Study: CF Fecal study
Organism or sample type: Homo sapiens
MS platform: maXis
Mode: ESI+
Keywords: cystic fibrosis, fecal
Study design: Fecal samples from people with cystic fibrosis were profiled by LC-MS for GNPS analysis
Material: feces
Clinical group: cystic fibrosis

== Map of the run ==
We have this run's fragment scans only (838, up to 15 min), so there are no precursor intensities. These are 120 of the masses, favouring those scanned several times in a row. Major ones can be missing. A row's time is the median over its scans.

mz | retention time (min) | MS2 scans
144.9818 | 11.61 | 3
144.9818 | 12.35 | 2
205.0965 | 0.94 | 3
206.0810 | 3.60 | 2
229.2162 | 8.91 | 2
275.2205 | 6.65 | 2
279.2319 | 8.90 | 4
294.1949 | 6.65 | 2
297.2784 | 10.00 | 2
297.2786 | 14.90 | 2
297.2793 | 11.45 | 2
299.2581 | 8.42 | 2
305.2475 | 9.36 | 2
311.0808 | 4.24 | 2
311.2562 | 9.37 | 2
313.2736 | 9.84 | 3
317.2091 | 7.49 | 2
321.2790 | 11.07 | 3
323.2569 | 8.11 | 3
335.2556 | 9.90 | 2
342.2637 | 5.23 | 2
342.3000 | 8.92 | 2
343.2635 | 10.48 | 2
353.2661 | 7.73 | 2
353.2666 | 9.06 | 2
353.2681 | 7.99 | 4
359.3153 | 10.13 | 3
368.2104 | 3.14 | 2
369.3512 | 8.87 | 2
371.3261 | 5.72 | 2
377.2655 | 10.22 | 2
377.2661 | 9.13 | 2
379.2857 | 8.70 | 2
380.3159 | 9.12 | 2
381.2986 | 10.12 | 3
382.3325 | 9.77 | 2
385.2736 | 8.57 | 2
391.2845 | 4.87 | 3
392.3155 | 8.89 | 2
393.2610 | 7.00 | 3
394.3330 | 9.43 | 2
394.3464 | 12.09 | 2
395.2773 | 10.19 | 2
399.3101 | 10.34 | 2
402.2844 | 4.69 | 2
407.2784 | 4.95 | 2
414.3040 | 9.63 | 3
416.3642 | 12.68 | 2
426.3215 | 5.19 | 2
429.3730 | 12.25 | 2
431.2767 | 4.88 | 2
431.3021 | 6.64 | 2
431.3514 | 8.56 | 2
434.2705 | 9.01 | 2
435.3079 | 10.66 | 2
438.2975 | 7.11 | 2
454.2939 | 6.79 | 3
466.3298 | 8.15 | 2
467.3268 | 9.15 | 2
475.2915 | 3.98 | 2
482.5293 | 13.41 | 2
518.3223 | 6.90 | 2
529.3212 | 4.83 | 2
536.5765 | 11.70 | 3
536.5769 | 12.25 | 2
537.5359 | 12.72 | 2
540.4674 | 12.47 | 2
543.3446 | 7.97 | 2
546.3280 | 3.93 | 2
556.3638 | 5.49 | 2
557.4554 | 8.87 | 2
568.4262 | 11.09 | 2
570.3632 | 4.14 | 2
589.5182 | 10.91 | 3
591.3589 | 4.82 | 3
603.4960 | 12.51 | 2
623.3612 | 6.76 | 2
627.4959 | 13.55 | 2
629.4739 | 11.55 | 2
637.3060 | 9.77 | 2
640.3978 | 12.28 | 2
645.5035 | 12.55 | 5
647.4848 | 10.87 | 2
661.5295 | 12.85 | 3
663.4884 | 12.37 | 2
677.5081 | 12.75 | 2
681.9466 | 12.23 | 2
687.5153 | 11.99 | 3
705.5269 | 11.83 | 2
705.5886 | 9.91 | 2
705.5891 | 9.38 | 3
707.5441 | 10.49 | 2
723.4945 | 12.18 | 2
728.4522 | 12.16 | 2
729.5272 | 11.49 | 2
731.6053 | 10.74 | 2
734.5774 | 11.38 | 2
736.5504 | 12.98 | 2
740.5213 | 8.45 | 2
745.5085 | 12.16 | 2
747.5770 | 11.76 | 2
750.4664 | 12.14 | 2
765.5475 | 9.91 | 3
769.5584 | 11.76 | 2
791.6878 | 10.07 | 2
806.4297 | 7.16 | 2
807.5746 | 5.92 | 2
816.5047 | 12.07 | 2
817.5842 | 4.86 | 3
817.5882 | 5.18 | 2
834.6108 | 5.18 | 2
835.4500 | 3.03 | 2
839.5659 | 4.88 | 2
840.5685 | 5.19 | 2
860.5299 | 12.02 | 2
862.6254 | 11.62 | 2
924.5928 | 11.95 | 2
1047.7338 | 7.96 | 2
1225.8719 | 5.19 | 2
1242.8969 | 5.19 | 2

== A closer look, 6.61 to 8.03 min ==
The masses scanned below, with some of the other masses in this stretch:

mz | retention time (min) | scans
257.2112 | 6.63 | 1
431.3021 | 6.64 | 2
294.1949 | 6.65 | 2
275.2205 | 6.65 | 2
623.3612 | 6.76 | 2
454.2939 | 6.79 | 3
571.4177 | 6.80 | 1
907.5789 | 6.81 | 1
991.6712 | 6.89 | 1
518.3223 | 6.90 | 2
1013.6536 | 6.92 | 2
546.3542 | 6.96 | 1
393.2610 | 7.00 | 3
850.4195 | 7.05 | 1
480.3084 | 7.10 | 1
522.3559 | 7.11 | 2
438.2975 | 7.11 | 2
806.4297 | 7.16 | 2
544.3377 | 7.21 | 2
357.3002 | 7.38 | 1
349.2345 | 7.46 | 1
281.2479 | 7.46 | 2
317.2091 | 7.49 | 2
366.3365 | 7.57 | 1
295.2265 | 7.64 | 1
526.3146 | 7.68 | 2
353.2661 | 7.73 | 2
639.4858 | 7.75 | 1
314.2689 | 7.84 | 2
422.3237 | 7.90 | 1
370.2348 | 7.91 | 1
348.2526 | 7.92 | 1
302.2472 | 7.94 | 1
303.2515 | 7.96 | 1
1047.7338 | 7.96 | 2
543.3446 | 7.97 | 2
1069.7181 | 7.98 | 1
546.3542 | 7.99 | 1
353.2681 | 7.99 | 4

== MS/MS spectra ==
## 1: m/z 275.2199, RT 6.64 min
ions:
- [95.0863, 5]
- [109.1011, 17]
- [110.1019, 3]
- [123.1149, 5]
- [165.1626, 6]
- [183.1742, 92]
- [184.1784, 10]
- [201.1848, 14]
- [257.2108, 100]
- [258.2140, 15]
The ion is C15H31O4+. Confidence 1.00.
Fragment ions: 257.2108 C15H29O3+; 201.1848 C12H25O2+; 183.1742 C12H23O+; 165.1626 C12H21+; 109.1011 C8H13+; 95.0863 C7H11+

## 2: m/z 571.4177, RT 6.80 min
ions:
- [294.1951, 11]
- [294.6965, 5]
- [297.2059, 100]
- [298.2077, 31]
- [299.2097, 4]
The ion is C30H60NaO8+. Confidence 0.98. Likely class: Glycerolipids.
Fragment ions: 297.2059 C17H29O4+

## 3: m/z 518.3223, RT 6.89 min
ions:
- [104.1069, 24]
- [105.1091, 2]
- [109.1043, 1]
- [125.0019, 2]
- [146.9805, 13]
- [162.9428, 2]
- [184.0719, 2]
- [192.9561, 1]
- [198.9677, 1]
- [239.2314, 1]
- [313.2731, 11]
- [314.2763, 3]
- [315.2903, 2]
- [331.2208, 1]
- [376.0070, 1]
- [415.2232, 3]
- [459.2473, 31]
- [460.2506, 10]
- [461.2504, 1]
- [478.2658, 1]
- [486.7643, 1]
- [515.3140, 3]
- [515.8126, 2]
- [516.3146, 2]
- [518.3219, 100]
[M+Na]+ of C24H50NO7P. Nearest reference: LPC 16:0; the fit is partial.
Fragment ions: 459.2473 C21H41NaO7P+; 313.2731 C19H37O3+; 146.9805 C2H5NaO4P+; 104.1069 C5H14NO+

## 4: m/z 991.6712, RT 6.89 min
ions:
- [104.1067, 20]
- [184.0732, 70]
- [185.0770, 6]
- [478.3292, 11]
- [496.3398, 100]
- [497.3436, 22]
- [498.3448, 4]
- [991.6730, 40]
Comes out with scan 3, and the two masses fit one molecule, C24H50NO7P, as [M+Na]+ there and [2M+H]+ here. The ion is then C48H101N2O14P2+.
Fragment ions: 991.6730 C48H101N2O14P2+ precursor; 184.0732 C5H15NO4P+; 104.1067 C5H14NO+

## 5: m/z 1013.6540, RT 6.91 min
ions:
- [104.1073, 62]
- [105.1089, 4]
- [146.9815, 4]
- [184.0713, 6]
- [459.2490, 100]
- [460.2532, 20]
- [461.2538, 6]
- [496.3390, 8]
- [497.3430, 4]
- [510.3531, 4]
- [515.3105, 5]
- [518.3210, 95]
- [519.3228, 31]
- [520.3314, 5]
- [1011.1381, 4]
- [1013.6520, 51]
Elutes with scan 3, and together they fit one molecule, C24H50NO7P, as [M+Na]+ there and [2M+Na]+ here. So this ion is probably C48H100N2NaO14P2+.
Fragment ions: 1013.6520 C48H100N2NaO14P2+ precursor; 146.9815 C2H5NaO4P+; 104.1073 C5H14NO+

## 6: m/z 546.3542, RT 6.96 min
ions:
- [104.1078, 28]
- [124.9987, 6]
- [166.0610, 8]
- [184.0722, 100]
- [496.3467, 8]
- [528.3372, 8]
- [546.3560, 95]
[M+H]+ of LPC 20:3, C28H52NO7P (rule-based lipid annotation).
Fragment ions: 546.3560 C28H53NO7P+ precursor; 184.0722 C5H15NO4P+; 124.9987 C2H6O4P+; 104.1078 C5H14NO+

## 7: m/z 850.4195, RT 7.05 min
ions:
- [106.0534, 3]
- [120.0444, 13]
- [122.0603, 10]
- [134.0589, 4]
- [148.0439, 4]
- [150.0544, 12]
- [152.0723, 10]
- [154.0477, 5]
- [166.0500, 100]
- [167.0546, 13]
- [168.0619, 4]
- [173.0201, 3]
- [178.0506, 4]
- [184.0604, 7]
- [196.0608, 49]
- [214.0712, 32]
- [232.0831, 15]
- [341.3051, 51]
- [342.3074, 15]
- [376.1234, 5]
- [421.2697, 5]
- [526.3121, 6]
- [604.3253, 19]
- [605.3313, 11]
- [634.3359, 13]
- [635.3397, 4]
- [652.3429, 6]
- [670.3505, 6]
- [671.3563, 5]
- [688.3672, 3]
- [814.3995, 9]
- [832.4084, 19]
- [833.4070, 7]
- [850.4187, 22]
Precursor loses H2O to 832.4084. Low-mass fragments fit 122.0603 C7H8NO+. No confident formula. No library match.

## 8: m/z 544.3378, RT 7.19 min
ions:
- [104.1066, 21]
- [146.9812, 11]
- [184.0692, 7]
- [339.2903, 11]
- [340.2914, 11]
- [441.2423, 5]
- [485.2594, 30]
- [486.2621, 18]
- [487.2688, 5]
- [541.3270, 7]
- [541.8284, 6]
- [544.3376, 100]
The ion is C26H52NNaO7P+.

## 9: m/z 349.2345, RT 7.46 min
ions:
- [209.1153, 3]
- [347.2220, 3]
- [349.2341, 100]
Ion formula probably C19H34NaO4+. This ion alone may not settle the call.

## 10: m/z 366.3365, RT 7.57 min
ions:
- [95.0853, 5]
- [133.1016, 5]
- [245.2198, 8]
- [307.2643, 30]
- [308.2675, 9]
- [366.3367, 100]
Ion formula probably C23H44NO2+. Confidence 0.84.
Fragment ions: 366.3367 C23H44NO2+ precursor; 307.2643 C20H35O2+; 133.1016 C10H13+; 95.0853 C7H11+

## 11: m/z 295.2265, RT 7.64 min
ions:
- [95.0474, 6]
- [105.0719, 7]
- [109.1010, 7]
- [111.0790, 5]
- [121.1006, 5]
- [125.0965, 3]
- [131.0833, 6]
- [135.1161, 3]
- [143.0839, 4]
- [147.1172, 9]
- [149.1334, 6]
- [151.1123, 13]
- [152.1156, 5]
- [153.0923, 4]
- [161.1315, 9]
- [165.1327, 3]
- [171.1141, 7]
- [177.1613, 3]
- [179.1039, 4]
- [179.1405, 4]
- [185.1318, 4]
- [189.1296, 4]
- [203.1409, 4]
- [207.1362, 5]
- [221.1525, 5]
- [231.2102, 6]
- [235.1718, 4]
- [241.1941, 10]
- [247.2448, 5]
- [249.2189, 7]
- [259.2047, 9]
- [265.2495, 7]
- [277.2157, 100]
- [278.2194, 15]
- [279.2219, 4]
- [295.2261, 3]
Tentatively the lipid FA 18:3;O (C18H30O3, [M+H]+). Confidence 0.57.
Fragment ions: 295.2261 C18H31O3+ precursor; 277.2157 C18H29O2+; 259.2047 C18H27O+; 241.1941 C18H25+; 231.2102 C17H27+; 221.1525 C14H21O2+; 207.1362 C13H19O2+; 161.1315 C12H17+; 151.1123 C10H15O+; 147.1172 C11H15+; 121.1006 C9H13+; 109.1010 C8H13+

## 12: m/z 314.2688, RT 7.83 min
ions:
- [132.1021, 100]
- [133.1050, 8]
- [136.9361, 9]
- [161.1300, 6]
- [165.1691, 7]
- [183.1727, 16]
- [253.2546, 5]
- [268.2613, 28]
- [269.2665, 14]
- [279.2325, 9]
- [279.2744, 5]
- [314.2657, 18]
Ion formula probably C18H36NO3+. This ion alone may not settle the call. Confidence 0.62.
Fragment ions: 314.2657 C18H36NO3+ precursor; 279.2325 C18H31O2+; 268.2613 C17H34NO+

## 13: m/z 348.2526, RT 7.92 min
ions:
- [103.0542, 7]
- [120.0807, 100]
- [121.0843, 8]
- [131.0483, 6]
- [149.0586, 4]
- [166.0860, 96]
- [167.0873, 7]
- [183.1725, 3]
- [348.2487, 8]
N-Dodecanoylphenylalanine, C21H33NO3, [M+H]+, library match (level 2). SMILES CCCCCCCCCCCC(=O)NC(Cc1ccccc1)C(=O)O Chain isomers are possible.
Fragment ions: 348.2487 C21H34NO3+ precursor; 166.0860 C9H12NO2+; 149.0586 C9H9O2+; 131.0483 C9H7O+; 120.0807 C8H10N+; 103.0542 C8H7+

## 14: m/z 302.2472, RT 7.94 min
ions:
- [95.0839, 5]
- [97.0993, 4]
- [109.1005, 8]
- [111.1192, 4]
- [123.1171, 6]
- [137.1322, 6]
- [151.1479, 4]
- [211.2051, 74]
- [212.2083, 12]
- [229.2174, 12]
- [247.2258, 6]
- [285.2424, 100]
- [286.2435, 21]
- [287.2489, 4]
Low-mass fragments fit 137.1322 C10H17+, 123.1171 C9H15+, 109.1005 C8H13+. No confident formula. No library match.

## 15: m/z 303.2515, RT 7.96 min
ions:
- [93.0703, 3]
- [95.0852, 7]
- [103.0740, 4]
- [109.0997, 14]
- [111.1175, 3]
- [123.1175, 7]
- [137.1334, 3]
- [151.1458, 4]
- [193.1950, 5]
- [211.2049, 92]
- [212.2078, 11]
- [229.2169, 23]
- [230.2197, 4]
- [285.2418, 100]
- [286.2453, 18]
Lipid MG 14:0 (C17H34O4, [M+H]+), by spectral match.
Fragment ions: 285.2418 C17H33O3+; 229.2169 C14H29O2+; 211.2049 C14H27O+; 193.1950 C14H25+; 123.1175 C9H15+; 111.1175 C8H15+; 95.0852 C7H11+

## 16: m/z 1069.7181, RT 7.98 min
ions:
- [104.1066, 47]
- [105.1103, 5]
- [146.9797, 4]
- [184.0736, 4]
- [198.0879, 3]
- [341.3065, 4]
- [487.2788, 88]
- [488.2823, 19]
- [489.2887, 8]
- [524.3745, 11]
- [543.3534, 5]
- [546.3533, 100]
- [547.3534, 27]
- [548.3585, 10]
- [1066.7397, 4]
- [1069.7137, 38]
The ion is C52H108N2NaO14P2+.

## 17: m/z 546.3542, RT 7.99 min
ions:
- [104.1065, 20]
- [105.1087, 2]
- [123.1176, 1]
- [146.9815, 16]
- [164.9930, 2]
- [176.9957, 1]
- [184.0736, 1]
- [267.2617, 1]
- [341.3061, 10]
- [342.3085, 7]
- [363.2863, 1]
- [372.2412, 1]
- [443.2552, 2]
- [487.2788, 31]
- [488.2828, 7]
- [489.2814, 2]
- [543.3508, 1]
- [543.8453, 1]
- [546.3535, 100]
Tentative: LPC 18:0 (C26H54NO7P, [M+Na]+).
Fragment ions: 546.3535 C26H54NNaO7P+ precursor; 487.2788 C23H45NaO7P+; 341.3061 C21H41O3+; 146.9815 C2H5NaO4P+; 104.1065 C5H14NO+

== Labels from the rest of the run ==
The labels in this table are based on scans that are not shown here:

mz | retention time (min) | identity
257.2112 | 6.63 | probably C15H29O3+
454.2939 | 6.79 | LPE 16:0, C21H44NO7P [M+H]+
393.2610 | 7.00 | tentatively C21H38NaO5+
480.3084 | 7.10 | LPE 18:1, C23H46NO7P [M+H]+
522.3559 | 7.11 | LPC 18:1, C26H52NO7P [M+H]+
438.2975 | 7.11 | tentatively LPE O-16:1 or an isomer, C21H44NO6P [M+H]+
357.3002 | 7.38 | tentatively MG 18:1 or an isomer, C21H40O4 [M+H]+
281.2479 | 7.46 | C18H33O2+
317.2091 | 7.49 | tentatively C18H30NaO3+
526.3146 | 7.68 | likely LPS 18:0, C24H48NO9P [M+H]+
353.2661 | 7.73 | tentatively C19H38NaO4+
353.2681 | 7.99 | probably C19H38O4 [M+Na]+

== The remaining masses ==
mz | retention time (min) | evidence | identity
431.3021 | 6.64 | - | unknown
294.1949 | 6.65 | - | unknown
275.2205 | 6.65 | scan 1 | C15H31O4+
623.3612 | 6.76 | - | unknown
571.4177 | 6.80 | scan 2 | C30H60NaO8+
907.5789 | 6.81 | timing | probably [2M+H]+ of the molecule that gives 454.2939 (LPE 16:0)
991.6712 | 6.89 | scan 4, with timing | probably [2M+H]+ of the molecule that gives 518.3223 (tentatively LPC 16:0 or an isomer)
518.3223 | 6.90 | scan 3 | tentatively LPC 16:0 or an isomer, C24H50NO7P [M+Na]+
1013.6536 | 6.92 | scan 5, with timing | probably [2M+Na]+ of the molecule that gives 518.3223 (tentatively LPC 16:0 or an isomer)
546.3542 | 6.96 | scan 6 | LPC 20:3, C28H52NO7P [M+H]+
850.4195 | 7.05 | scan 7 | unknown
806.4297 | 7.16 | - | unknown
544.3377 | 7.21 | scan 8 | probably C26H52NNaO7P+
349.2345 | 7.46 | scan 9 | tentatively C19H34NaO4+
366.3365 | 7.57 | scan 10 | tentatively C23H44NO2+
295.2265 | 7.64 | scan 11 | tentatively FA 18:3;O, C18H30O3 [M+H]+
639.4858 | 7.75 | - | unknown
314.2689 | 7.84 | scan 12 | tentatively C18H36NO3+
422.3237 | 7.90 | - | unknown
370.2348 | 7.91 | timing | probably [M+Na]+ of the molecule that gives 348.2526 (putatively N-Dodecanoylphenylalanine or an isomer)
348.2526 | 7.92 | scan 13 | putatively N-Dodecanoylphenylalanine or an isomer, C21H33NO3 [M+H]+
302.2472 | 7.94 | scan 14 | unknown
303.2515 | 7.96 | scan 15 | putatively MG 14:0, C17H34O4 [M+H]+
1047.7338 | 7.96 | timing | probably [2M+H]+ of the molecule that gives 546.3542 (tentatively LPC 18:0 or an isomer)
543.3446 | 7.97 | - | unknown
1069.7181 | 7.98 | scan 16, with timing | probably [2M+Na]+ of the molecule that gives 546.3542 (tentatively LPC 18:0 or an isomer)
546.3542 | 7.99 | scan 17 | tentatively LPC 18:0 or an isomer, C26H54NO7P [M+Na]+

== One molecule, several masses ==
- At 6.79 min, 2 masses probably come from one molecule, LPE 16:0 (C21H44NO7P): 454.2939 [M+H]+ and 907.5789 [2M+H]+.
- At 6.90 min, 3 masses probably come from one molecule, tentatively LPC 16:0 or an isomer (C24H50NO7P): 518.3223 [M+Na]+, 991.6712 [2M+H]+ and 1013.6536 [2M+Na]+.
- At 7.92 min, 2 masses probably come from one molecule, putatively N-Dodecanoylphenylalanine or an isomer (C21H33NO3): 348.2526 [M+H]+ and 370.2348 [M+Na]+.
- At 7.99 min, 3 masses probably come from one molecule, tentatively LPC 18:0 or an isomer (C26H54NO7P): 546.3542 [M+Na]+, 1047.7338 [2M+H]+ and 1069.7181 [2M+Na]+.